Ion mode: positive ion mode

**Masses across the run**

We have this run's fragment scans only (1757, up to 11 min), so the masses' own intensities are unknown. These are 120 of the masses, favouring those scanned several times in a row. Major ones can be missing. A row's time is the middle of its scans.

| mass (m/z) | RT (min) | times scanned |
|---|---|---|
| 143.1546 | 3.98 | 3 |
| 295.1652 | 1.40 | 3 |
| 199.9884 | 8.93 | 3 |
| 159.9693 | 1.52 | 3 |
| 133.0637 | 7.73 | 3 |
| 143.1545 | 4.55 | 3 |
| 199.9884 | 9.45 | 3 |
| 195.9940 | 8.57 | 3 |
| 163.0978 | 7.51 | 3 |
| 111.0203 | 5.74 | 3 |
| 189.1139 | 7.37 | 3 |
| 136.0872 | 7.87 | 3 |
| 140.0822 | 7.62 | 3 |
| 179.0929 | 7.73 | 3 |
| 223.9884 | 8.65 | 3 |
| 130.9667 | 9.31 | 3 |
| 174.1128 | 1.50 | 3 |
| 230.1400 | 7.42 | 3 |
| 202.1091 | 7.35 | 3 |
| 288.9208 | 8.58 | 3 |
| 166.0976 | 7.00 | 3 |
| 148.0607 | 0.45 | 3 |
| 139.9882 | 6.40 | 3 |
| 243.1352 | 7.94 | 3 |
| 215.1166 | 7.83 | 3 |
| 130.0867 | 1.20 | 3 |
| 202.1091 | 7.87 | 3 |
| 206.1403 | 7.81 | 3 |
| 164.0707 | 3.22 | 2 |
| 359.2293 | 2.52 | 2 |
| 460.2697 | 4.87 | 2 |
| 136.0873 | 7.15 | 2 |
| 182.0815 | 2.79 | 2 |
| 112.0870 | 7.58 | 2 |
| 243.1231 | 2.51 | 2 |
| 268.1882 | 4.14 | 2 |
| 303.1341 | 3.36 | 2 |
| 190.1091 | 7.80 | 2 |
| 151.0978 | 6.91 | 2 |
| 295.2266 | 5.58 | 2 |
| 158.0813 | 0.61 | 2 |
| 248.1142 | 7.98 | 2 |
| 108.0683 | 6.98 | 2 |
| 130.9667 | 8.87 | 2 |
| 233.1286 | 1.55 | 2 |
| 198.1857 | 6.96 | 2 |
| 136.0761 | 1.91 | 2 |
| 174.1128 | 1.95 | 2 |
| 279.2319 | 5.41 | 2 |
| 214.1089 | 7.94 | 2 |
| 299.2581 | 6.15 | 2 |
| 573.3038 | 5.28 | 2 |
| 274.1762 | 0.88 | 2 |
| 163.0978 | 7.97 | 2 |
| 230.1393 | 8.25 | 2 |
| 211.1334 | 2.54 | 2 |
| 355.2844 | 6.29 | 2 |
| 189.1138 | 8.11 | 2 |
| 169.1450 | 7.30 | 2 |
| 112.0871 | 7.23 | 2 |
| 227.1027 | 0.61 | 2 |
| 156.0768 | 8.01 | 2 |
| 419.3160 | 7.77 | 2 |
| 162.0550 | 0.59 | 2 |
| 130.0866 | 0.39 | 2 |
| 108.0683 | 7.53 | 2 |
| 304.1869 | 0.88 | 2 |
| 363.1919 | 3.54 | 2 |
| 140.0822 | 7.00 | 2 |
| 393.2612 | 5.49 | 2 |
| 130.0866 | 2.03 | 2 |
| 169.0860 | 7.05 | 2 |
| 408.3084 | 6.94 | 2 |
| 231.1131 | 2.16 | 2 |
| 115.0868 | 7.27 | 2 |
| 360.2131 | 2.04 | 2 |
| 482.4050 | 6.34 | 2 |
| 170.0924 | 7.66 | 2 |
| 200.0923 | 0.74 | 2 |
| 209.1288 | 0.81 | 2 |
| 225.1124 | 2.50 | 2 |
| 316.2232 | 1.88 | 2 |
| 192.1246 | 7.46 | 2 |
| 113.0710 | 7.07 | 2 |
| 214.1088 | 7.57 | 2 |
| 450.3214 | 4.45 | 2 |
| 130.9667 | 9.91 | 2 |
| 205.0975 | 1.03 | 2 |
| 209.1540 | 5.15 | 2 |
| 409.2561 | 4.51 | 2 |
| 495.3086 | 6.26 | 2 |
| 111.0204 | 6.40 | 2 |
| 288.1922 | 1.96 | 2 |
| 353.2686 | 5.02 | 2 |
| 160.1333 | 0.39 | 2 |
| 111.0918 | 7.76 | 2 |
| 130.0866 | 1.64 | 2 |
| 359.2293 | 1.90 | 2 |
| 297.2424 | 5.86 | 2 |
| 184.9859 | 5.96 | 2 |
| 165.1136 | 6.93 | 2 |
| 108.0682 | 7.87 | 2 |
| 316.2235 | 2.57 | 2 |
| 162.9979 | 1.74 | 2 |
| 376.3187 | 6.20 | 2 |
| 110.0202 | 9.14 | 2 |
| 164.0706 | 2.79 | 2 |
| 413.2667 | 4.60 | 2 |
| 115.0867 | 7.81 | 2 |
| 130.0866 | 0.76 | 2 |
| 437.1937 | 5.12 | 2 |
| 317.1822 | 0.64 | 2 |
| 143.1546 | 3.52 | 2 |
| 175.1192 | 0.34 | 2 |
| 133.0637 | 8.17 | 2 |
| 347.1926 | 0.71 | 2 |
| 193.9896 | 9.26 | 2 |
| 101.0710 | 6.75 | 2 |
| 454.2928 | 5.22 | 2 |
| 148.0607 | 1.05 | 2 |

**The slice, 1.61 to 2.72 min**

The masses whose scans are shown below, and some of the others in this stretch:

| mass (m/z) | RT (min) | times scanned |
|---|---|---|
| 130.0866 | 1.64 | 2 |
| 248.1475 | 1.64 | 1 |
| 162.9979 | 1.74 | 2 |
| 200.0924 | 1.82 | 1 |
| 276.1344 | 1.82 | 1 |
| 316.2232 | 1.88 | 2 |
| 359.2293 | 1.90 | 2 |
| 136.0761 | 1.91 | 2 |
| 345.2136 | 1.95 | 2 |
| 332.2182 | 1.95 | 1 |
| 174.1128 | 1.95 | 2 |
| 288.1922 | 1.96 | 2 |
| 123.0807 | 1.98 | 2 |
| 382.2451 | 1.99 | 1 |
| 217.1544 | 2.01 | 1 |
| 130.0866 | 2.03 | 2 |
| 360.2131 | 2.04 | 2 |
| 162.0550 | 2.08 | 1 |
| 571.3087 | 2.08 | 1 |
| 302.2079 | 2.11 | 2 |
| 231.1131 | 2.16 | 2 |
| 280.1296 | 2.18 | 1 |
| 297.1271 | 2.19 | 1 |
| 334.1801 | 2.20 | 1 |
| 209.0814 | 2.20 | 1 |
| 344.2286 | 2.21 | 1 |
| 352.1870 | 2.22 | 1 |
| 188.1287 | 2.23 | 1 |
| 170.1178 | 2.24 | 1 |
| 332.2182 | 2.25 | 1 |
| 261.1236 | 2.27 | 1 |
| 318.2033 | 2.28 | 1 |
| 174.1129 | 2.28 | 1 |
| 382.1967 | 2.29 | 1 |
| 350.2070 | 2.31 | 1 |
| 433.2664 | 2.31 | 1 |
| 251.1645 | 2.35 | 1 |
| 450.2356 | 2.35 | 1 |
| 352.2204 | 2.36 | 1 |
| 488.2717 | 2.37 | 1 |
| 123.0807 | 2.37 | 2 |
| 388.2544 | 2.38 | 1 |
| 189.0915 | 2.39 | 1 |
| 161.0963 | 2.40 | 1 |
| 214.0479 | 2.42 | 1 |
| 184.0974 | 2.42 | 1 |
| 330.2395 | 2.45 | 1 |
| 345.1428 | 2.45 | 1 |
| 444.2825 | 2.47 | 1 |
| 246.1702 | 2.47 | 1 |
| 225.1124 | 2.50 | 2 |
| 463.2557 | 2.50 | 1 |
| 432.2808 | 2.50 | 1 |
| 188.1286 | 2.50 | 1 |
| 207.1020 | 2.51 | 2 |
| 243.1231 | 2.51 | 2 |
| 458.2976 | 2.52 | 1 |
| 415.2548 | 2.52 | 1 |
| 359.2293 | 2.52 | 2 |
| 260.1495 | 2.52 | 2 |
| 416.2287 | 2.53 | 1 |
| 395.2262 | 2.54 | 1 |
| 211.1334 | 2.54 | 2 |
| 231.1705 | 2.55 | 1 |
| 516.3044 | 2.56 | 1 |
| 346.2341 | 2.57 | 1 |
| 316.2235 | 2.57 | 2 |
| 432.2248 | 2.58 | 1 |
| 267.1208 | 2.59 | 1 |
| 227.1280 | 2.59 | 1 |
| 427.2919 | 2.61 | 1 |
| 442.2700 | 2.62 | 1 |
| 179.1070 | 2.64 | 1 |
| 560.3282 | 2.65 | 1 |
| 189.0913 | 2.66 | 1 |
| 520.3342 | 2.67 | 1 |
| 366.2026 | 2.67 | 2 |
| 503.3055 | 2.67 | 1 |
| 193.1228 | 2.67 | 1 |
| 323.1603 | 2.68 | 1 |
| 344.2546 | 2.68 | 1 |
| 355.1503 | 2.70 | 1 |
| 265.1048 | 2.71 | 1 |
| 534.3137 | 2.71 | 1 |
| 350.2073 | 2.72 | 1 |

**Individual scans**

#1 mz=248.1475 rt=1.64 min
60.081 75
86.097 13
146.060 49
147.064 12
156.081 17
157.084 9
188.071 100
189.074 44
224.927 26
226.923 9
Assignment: Likely Hypaphorine, C[N+](C)(C)C(Cc1c[nH]c2ccccc12)C(=O)O (C14H19N2O2, [M]+). What was isolated is the M+1 isotope of that ion. Estimated probability 0.83.

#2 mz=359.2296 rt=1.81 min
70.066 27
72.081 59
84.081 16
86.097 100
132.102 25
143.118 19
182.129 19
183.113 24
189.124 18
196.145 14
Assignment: C16H31N4O5+; most likely C16H30N4O5 as [M+H]+. No structure assigned. Estimated probability 0.95.
Peaks: 196.145 C10H18N3O+; 189.124 C8H17N2O3+; 183.113 C9H15N2O2+; 182.129 C9H16N3O+; 143.118 C7H15N2O+; 132.102 C6H14NO2+; 86.097 C5H12N+; 84.081 C5H10N+; 72.081 C4H10N+; 70.066 C4H8N+

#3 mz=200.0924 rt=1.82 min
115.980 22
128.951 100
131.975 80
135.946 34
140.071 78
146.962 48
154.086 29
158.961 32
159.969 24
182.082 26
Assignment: Composition C9H14NO4+; not identified further. This scan alone may not settle the call. Some main peaks are unassigned, so the spectrum may be mixed.

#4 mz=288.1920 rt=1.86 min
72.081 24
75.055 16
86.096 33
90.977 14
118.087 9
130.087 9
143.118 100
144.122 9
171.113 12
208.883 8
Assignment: C13H26N3O4+; most likely C13H25N3O4 as [M+H]+. No structure assigned. Estimated probability 0.97.
Peaks: 171.113 C8H15N2O2+; 143.118 C7H15N2O+; 130.087 C6H12NO2+; 118.087 C5H12NO2+; 86.096 C5H12N+; 75.055 C2H7N2O+; 72.081 C4H10N+
Chance of each structure for C13H25N3O4 [M+H]+: Gly-Ile-Val, CCC(C)C(NC(=O)CN)C(=O)NC(C(=O)O)C(C)C, p=0.21; Gly-Leu-Val, CC(C)CC(NC(=O)CN)C(=O)NC(C(=O)O)C(C)C, p=0.10; something else, p=0.69

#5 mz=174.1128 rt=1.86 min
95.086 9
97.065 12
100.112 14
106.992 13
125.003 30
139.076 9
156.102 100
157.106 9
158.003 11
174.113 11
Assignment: C8H16NO3+; most likely C8H15NO3 as [M+H]+. No structure assigned. Estimated probability 0.78.
Peaks: 174.113 precursor; 156.102 C8H14NO2+ (loss of H2O); 139.076 C8H11O2+ (loss of H2O + NH3); 100.112 C6H14N+ (loss of C2H2O3); 97.065 C6H9O+ (loss of C2H7NO2); 95.086 C7H11+ (loss of CH5NO3)

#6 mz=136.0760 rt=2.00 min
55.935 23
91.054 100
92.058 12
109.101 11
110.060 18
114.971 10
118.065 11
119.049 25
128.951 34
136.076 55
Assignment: Composition C8H10NO+; not identified further. Estimated probability 1.00.
Peaks: 136.076 precursor; 119.049 C8H7O+ (loss of NH3); 118.065 C8H8N+ (loss of H2O); 110.060 C6H8NO+ (loss of C2H2); 91.054 C7H7+ (loss of CH3NO)

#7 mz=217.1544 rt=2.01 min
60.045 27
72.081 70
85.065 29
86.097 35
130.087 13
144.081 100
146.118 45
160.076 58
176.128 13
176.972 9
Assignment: C10H21N2O3+; most likely C10H20N2O3 as [M+H]+. No structure assigned. This scan alone may not settle the call. Estimated probability 0.85.
Peaks: 176.128 C8H18NO3+ (loss of C2H3N); 146.118 C7H16NO2+ (loss of C3H5NO); 130.087 C6H12NO2+ (loss of C4H9NO); 86.097 C5H12N+; 85.065 C5H9O+; 72.081 C4H10N+; 60.045 C2H6NO+

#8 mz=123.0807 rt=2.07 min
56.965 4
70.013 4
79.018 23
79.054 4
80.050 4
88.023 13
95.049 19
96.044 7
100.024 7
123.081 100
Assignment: C8H11O+; most likely C8H10O as [M+H]+. No structure assigned. Estimated probability 0.94.
Peaks: 123.081 precursor; 95.049 C6H7O+ (loss of C2H4); 79.054 C6H7+ (loss of C2H4O); 79.018 C5H3O+ (loss of C3H8)

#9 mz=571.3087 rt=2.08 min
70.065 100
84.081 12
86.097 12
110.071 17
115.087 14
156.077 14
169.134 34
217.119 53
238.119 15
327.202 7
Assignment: Ranked ion formulas (unconfirmed): C25H43N6O9+ 0.55. If right, neutral C25H42N6O9, [M+H]+. Assuming C25H43N6O9+: assigned ions: 327.202 C14H31O8+, 238.119 C11H16N3O3+, 217.119 C9H17N2O4+, 169.134 C9H17N2O+, 156.077 C6H10N3O2+, 115.087 C5H11N2O+, 110.071 C5H8N3+, 86.097 C5H12N+, 84.081 C5H10N+, 70.065 C4H8N+.

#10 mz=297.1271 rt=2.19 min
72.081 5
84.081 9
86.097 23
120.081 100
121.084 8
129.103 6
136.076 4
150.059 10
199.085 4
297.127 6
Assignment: [M+H]+ of C14H20N2O3S; probably H-Phe-Met-OH, CSCCC(NC(=O)C(N)Cc1ccccc1)C(=O)O or a near isomer. Estimated probability 0.79. Class: Carboxylic acids and derivatives.
Peaks: 297.127 precursor; 150.059 C5H12NO2S+; 129.103 C6H13N2O+; 120.081 C8H10N+; 86.097 C5H12N+; 84.081 C5H10N+; 72.081 C4H10N+

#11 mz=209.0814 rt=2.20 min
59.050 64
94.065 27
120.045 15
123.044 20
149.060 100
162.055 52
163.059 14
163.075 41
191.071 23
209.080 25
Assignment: Neutral losses: H2O to 191.071, CH2O2 to 163.075, C2H4O2 to 149.060. Small ions: 123.044 C7H7O2+, 59.050 C3H7O+.

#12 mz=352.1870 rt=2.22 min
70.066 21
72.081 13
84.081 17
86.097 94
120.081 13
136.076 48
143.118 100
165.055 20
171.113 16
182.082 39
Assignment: C17H26N3O5+; most likely C17H25N3O5 as [M+H]+. No structure assigned. Estimated probability 0.96.
Peaks: 182.082 C9H12NO3+; 171.113 C8H15N2O2+; 165.055 C9H9O3+; 143.118 C7H15N2O+; 136.076 C8H10NO+; 120.081 C8H10N+; 86.097 C5H12N+; 84.081 C5H10N+; 72.081 C4H10N+; 70.066 C4H8N+
Chance of each structure for C17H25N3O5 [M+H]+: Gly-Leu-Tyr, CC(C)CC(NC(=O)CN)C(=O)NC(Cc1ccc(O)cc1)C(=O)O, p=0.20; Gly-Ile-Tyr, CCC(C)C(NC(=O)CN)C(=O)NC(Cc1ccc(O)cc1)C(=O)O, p=0.12; something else, p=0.68

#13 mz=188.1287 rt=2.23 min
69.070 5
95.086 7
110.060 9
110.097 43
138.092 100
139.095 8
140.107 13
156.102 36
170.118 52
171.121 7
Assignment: C9H18NO3+; most likely C9H17NO3 as [M+H]+. No structure assigned. Estimated probability 0.99.
Peaks: 170.118 C9H16NO2+ (loss of H2O); 156.102 C8H14NO2+ (loss of CH4O); 140.107 C8H14NO+ (loss of CH4O2); 138.092 C8H12NO+; 110.097 C7H12N+ (loss of C2H6O3); 110.060 C6H8NO+; 95.086 C7H11+ (loss of C2H7NO3); 69.070 C5H9+

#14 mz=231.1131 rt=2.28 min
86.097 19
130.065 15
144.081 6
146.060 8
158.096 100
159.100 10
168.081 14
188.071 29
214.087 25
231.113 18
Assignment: C13H14N2O2, seen as [M+H]+. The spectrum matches Tetrahydroharman-3-carboxylic acid, CC1NC(C(=O)O)Cc2c1[nH]c1ccccc21 (MSI level 2). (Alkaloids and derivatives / Harmala alkaloids).
Peaks: 231.113 precursor; 214.087 C13H12NO2+ (loss of NH3); 188.071 C11H10NO2+ (loss of C2H5N); 168.081 C12H10N+ (loss of CH5NO2); 158.096 C11H12N+ (loss of C2H3NO2); 146.060 C9H8NO+ (loss of C4H7NO); 144.081 C10H10N+ (loss of C3H5NO2); 130.065 C9H8N+ indolylmethyl (quinolinium)

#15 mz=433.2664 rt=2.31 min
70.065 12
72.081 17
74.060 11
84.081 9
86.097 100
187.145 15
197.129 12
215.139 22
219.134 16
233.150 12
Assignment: C19H37N4O7+; most likely C19H36N4O7 as [M+H]+. No structure assigned. Estimated probability 0.77.
Peaks: 233.150 C10H21N2O4+; 219.134 C9H19N2O4+; 215.139 C10H19N2O3+; 197.129 C10H17N2O2+; 187.145 C9H19N2O2+; 86.097 C5H12N+; 84.081 C5H10N+; 74.060 C3H8NO+; 72.081 C4H10N+; 70.065 C4H8N+

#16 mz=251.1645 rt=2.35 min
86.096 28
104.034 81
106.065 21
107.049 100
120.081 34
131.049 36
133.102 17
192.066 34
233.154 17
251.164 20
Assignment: Neutral losses: H2O to 233.154. Small ions: 133.102 C10H13+, 107.049 C7H7O+, 86.096 C5H12N+. Possible markers: 86.096 (leucine or isoleucine immonium).

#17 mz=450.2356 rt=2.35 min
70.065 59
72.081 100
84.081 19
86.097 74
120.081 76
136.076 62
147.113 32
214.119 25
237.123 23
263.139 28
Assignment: Ion formula probably C21H32N5O6+. This ion alone may not settle the call. Estimated probability 0.86.
Peaks: 263.139 C14H19N2O3+; 237.123 C12H17N2O3+; 214.119 C9H16N3O3+; 147.113 C6H15N2O2+; 136.076 C8H10NO+; 120.081 C8H10N+; 86.097 C5H12N+; 84.081 C5H10N+; 72.081 C4H10N+; 70.065 C4H8N+

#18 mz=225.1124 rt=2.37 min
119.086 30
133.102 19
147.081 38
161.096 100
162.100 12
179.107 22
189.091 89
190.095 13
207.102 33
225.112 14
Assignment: Composition C12H17O4+; not identified further. Estimated probability 1.00.
Peaks: 225.112 precursor; 207.102 C12H15O3+ (loss of H2O); 189.091 C12H13O2+ (loss of 2 H2O); 179.107 C11H15O2+ (loss of CH2O2); 161.096 C11H13O+ (loss of CH2O2 + H2O); 147.081 C10H11O+ (loss of C2H6O3); 133.102 C10H13+ (loss of C2H4O4); 119.086 C9H11+

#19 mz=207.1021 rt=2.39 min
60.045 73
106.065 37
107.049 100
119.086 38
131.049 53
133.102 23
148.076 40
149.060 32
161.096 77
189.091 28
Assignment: C12H15O3+; most likely C12H14O3 as [M+H]+. No structure assigned. Estimated probability 0.90.
Peaks: 189.091 C12H13O2+ (loss of H2O); 161.096 C11H13O+ (loss of CH2O2); 149.060 C9H9O2+ (loss of C3H6O); 133.102 C10H13+ (loss of C2H2O3); 131.049 C9H7O+ (loss of C3H8O2); 119.086 C9H11+ (loss of C3H4O3); 107.049 C7H7O+

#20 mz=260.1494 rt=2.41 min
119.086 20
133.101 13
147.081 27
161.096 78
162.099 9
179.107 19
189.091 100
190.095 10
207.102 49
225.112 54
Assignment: C12H22NO5+; most likely C12H18O5 as [M+NH4]+. No structure assigned. Estimated probability 0.97.
Peaks: 225.112 C12H17O4+ (loss of H2O + NH3); 207.102 C12H15O3+ (loss of 2 H2O + NH3); 189.091 C12H13O2+; 179.107 C11H15O2+; 161.096 C11H13O+; 147.081 C10H11O+; 133.101 C10H13+; 119.086 C9H11+

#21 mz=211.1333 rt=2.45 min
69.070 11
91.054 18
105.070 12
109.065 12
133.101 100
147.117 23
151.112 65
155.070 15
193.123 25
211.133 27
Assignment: Neutral formula C12H18O3 ([M+H]+); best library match Jasmonic acid, SMILES CCC=CCC1C(=O)CCC1CC(=O)O.
Peaks: 211.133 precursor; 193.123 C12H17O2+ (loss of H2O); 155.070 C8H11O3+ (loss of C4H8); 151.112 C10H15O+ (loss of C2H4O2); 147.117 C11H15+ (loss of CH2O2 + H2O); 133.101 C10H13+ (loss of C2H6O3); 109.065 C7H9O+; 105.070 C8H9+; 91.054 C7H7+; 69.070 C5H9+

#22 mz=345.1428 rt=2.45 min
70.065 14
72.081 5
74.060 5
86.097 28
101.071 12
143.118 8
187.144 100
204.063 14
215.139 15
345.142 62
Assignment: Ion formula probably C16H22N2NaO5+. This ion alone may not settle the call. Estimated probability 0.81.
Peaks: 345.142 precursor; 215.139 C10H19N2O3+; 204.063 C9H11NNaO3+; 187.144 C9H19N2O2+; 143.118 C7H15N2O+; 101.071 C4H9N2O+; 86.097 C5H12N+; 74.060 C3H8NO+; 72.081 C4H10N+; 70.065 C4H8N+

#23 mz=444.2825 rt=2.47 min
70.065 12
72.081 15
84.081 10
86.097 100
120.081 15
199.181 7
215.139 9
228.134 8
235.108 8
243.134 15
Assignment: C20H38N5O6+; most likely C20H37N5O6 as [M+H]+. No structure assigned. Estimated probability 0.87.
Peaks: 243.134 C11H19N2O4+; 235.108 C12H15N2O3+; 228.134 C10H18N3O3+; 215.139 C10H19N2O3+; 199.181 C11H23N2O+; 120.081 C8H10N+; 86.097 C5H12N+; 84.081 C5H10N+; 72.081 C4H10N+; 70.065 C4H8N+

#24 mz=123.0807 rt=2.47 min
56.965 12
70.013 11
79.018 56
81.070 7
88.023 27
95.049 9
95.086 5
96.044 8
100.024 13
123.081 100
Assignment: C8H11O+; most likely C8H10O as [M+H]+. No structure assigned. Estimated probability 0.96.
Peaks: 123.081 precursor; 95.086 C7H11+ (loss of CO); 95.049 C6H7O+ (loss of C2H4); 81.070 C6H9+ (loss of C2H2O); 79.018 C5H3O+ (loss of C3H8)

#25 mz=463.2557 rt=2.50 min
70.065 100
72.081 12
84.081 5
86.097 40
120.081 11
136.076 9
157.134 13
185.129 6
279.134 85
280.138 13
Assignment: Small ions: 157.134 C8H17N2O+, 136.076 C8H10NO+, 120.081 C8H10N+, 86.097 C5H12N+, 84.081 C5H10N+, 72.081 C4H10N+, 70.065 C4H8N+. Possible markers: 86.097 (leucine or isoleucine immonium), 70.065 (proline immonium). Ranked ion formulas (unconfirmed): C23H35N4O6+ 0.24.

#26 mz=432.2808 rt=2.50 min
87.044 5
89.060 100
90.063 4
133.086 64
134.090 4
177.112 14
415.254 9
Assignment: Likely Nonaethylene glycol, OCCOCCOCCOCCOCCOCCOCCOCCOCCO (C18H38O10, [M+NH4]+). Estimated probability 0.88. Class: Organooxygen compounds.
Peaks: 415.254 C18H39O10+ (loss of NH3); 177.112 C8H17O4+; 133.086 C6H13O3+; 89.060 C4H9O2+; 87.044 C4H7O2+
Chance of each structure for C18H38O10 [M+NH4]+: Nonaethylene glycol, OCCOCCOCCOCCOCCOCCOCCOCCOCCO, p=0.88; something else, p=0.12

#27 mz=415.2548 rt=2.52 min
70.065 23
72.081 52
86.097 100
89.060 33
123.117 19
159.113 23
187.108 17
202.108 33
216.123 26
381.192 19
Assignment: Appears at about the same time as scan 26, and the two masses fit one molecule, C18H38O10, as [M+NH4]+ there and [M+H]+ here. Going by this scan only: C19H35N4O6+; most likely C19H34N4O6 as [M+H]+. No structure assigned. This scan alone may not settle the call. Estimated probability 0.83.
Peaks: 216.123 C10H18NO4+; 202.108 C9H16NO4+; 187.108 C8H15N2O3+; 159.113 C7H15N2O2+; 123.117 C9H15+; 89.060 C4H9O2+; 86.097 C5H12N+; 72.081 C4H10N+; 70.065 C4H8N+

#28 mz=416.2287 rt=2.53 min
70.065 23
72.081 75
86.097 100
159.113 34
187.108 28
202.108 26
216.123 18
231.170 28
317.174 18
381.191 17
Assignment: Ion formula probably C20H34NO8+. This scan alone may not settle the call. Estimated probability 0.90.
Peaks: 381.191 C20H29O7+ (loss of H2O + NH3); 317.174 C19H25O4+; 216.123 C10H18NO4+; 202.108 C9H16NO4+

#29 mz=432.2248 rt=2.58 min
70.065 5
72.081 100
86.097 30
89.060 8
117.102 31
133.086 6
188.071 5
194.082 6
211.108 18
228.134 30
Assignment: [M+H]+ of C21H29N5O5; probably CC(C)C(N)C(=O)NC(CCC(N)=O)C(=O)NC(Cc1c[nH]c2ccccc12)C(=O)O or a near isomer. Estimated probability 0.73. Class: Polypeptides.
Peaks: 228.134 C10H18N3O3+; 211.108 C10H15N2O3+; 194.082 C10H12NO3+; 188.071 C11H10NO2+; 117.102 C5H13N2O+; 86.097 C5H12N+; 72.081 C4H10N+; 70.065 C4H8N+

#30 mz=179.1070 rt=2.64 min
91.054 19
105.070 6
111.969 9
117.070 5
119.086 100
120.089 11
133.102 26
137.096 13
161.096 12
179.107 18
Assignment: C11H15O2+; most likely C11H14O2 as [M+H]+. No structure assigned. Estimated probability 0.77.
Peaks: 179.107 precursor; 161.096 C11H13O+ (loss of H2O); 137.096 C9H13O+ (loss of C2H2O); 133.102 C10H13+ (loss of CH2O2); 119.086 C9H11+ (loss of C2H4O2); 117.070 C9H9+ (loss of C2H6O2); 105.070 C8H9+ (loss of C3H6O2); 91.054 C7H7+ (loss of C4H8O2)

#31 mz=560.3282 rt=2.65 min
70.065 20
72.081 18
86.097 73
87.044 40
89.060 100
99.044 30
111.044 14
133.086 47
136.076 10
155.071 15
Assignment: Composition C24H50NO13+; not identified further. This scan alone may not settle the call. Estimated probability 0.96.
Peaks: 155.071 C8H11O3+; 133.086 C6H13O3+; 111.044 C6H7O2+; 99.044 C5H7O2+; 89.060 C4H9O2+; 87.044 C4H7O2+

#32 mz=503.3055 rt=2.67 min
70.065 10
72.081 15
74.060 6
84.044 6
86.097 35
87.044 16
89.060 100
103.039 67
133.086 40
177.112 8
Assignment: Small ions: 133.086 C6H13O3+, 103.039 C4H7O3+, 89.060 C4H9O2+, 87.044 C4H7O2+, 86.097 C5H12N+, 84.044 C4H6NO+, 74.060 C3H8NO+, 72.081 C4H10N+, 70.065 C4H8N+. Possible markers: 133.086 (polyethylene glycol unit), 89.060 (polyethylene glycol unit), 86.097 (leucine or isoleucine immonium).

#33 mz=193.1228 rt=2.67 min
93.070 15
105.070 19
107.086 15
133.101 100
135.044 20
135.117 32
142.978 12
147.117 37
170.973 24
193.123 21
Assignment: C12H17O2+; most likely C12H16O2 as [M+H]+. No structure assigned. Estimated probability 0.86.
Peaks: 193.123 precursor; 147.117 C11H15+ (loss of CH2O2); 135.117 C10H15+ (loss of C2H2O2); 135.044 C8H7O2+ (loss of C4H10); 133.101 C10H13+ (loss of C2H4O2); 107.086 C8H11+ (loss of C4H6O2); 105.070 C8H9+ (loss of C4H8O2); 93.070 C7H9+

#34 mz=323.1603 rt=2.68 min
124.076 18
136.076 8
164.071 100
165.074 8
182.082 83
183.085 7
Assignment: Ion formula probably C16H23N2O5+. Estimated probability 0.51.
Peaks: 182.082 C9H12NO3+; 164.071 C9H10NO2+; 136.076 C8H10NO+; 124.076 C7H10NO+

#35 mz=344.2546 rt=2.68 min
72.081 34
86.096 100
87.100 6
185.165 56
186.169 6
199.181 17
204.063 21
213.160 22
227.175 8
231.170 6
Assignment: C17H34N3O4+; most likely C17H33N3O4 as [M+H]+. No structure assigned. Estimated probability 0.99. Class: Polypeptides.
Peaks: 231.170 C11H23N2O3+; 227.175 C12H23N2O2+; 213.160 C11H21N2O2+; 199.181 C11H23N2O+; 185.165 C10H21N2O+; 86.096 C5H12N+; 72.081 C4H10N+
Chance of each structure for C17H33N3O4 [M+H]+: Val-Ile-Ile, CCC(C)C(NC(=O)C(NC(=O)C(N)C(C)C)C(C)CC)C(=O)O, p=0.06; Val-Ile-Leu, CCC(C)C(NC(=O)C(N)C(C)C)C(=O)NC(CC(C)C)C(=O)O, p=0.04; Val-Leu-Ile, CCC(C)C(NC(=O)C(CC(C)C)NC(=O)C(N)C(C)C)C(=O)O, p=0.03; something else, p=0.87

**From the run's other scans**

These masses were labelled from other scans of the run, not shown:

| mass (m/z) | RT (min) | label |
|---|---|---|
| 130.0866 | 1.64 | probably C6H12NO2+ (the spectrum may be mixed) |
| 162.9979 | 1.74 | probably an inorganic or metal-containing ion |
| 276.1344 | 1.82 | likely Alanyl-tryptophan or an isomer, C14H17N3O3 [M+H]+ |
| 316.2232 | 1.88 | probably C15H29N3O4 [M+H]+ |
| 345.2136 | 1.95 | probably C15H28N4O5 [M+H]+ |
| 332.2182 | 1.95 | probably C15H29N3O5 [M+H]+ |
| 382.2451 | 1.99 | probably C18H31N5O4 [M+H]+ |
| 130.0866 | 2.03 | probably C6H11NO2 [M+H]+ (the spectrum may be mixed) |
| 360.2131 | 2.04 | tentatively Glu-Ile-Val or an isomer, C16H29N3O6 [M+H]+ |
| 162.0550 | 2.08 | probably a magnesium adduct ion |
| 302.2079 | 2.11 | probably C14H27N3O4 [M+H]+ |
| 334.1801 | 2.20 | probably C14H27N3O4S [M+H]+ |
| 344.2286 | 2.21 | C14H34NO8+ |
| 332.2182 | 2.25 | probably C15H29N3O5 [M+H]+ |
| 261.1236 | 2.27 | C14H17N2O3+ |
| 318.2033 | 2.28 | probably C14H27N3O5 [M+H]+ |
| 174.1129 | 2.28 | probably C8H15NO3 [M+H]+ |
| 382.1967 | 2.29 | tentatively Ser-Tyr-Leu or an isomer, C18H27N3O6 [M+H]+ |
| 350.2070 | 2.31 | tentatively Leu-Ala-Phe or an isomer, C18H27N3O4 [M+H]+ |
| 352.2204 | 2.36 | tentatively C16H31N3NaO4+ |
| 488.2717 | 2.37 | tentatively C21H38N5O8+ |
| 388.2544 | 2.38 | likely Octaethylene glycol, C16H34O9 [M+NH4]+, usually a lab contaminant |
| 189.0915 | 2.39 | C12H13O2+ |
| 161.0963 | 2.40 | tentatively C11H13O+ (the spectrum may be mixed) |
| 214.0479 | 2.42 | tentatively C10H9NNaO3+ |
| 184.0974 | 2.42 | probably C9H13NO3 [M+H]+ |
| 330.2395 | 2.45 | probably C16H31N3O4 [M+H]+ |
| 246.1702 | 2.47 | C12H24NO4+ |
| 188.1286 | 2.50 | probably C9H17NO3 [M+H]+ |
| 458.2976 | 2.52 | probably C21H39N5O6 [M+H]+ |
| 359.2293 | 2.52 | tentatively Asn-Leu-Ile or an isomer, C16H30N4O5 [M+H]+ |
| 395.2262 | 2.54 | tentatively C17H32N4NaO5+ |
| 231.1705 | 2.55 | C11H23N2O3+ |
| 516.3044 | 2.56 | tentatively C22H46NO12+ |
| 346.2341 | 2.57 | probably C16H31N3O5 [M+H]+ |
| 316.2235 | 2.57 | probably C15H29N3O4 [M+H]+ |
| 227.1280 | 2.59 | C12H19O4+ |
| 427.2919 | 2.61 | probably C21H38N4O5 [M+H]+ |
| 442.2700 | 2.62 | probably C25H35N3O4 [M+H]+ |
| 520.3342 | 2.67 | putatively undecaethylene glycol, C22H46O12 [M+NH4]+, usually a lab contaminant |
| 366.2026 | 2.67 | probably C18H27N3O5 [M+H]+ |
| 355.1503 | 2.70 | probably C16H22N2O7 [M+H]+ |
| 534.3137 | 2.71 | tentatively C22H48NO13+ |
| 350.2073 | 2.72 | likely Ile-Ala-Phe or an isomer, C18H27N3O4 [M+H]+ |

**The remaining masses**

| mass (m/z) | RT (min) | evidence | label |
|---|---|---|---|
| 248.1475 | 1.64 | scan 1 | perhaps an isotope peak of C14H19N2O2+ |
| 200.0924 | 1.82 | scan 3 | probably C9H14NO4+ (the spectrum may be mixed) |
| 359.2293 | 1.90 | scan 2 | probably C16H30N4O5 [M+H]+ |
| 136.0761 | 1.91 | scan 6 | C8H10NO+ |
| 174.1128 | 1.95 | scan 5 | probably C8H15NO3 [M+H]+ |
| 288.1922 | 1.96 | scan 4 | probably C13H25N3O4 [M+H]+ |
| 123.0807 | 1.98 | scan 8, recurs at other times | probably C8H10O [M+H]+ (perhaps background, or a peak's tail) |
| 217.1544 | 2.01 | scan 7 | probably C10H20N2O3 [M+H]+ |
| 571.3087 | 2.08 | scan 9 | not assigned |
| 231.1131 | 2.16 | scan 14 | putatively Tetrahydroharman-3-carboxylic acid, C13H14N2O2 [M+H]+ |
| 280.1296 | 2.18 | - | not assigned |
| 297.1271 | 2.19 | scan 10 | likely H-Phe-Met-OH or an isomer, C14H20N2O3S [M+H]+ |
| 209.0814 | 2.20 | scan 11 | not assigned |
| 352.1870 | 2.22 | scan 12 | probably C17H25N3O5 [M+H]+ |
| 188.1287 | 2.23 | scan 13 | probably C9H17NO3 [M+H]+ |
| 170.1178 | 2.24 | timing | probably [M+H-H2O]+ of the molecule that gives 188.1287 (C9H17NO3) |
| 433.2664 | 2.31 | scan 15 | probably C19H36N4O7 [M+H]+ |
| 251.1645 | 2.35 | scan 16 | not assigned |
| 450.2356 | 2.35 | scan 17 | tentatively C21H32N5O6+ |
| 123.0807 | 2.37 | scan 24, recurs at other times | probably C8H10O [M+H]+ (perhaps background, or a peak's tail) |
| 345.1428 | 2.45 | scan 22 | tentatively C16H22N2NaO5+ |
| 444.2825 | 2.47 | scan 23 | probably C20H37N5O6 [M+H]+ |
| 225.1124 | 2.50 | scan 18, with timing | probably [M+H-H2O]+ of the molecule that gives 260.1495 (C12H18O5) |
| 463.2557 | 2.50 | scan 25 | not assigned |
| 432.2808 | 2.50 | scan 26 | likely Nonaethylene glycol, C18H38O10 [M+NH4]+, usually a lab contaminant |
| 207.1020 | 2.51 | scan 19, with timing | probably [M+H-2H2O]+ of the molecule that gives 260.1495 (C12H18O5) |
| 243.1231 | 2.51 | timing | probably [M+H]+ of the molecule that gives 260.1495 (C12H18O5) |
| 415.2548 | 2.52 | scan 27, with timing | probably C19H34N4O6 [M+H]+, though it may just be [M+H]+ of the molecule that gives 432.2808 (likely Nonaethylene glycol), usually a lab contaminant |
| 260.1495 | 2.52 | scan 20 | probably C12H18O5 [M+NH4]+ |
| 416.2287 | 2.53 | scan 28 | tentatively C20H34NO8+ |
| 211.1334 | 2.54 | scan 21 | putatively Jasmonic acid, C12H18O3 [M+H]+ |
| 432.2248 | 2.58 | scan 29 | likely CC(C)C(N)C(=O)NC(CCC(N)=O)C(=O)NC(Cc1c[nH]c2ccccc12)C(=O)O or an isomer, C21H29N5O5 [M+H]+ |
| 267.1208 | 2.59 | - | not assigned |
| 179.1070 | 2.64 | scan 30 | probably C11H14O2 [M+H]+ |
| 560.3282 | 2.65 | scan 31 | probably C24H50NO13+ |
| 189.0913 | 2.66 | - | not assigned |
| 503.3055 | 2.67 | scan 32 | not assigned |
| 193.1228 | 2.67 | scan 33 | probably C12H16O2 [M+H]+ |
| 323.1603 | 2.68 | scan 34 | tentatively C16H23N2O5+ |
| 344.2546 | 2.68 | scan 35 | probably C17H33N3O4 [M+H]+ |
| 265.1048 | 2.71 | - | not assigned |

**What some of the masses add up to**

- At 2.23 min, 2 masses probably come from one molecule, C9H17NO3: 188.1287 [M+H]+ and 170.1178 [M+H-H2O]+.
- At 2.52 min, 4 masses probably come from one molecule, C12H18O5: 260.1495 [M+NH4]+, 243.1231 [M+H]+, 225.1124 [M+H-H2O]+ and 207.1020 [M+H-2H2O]+.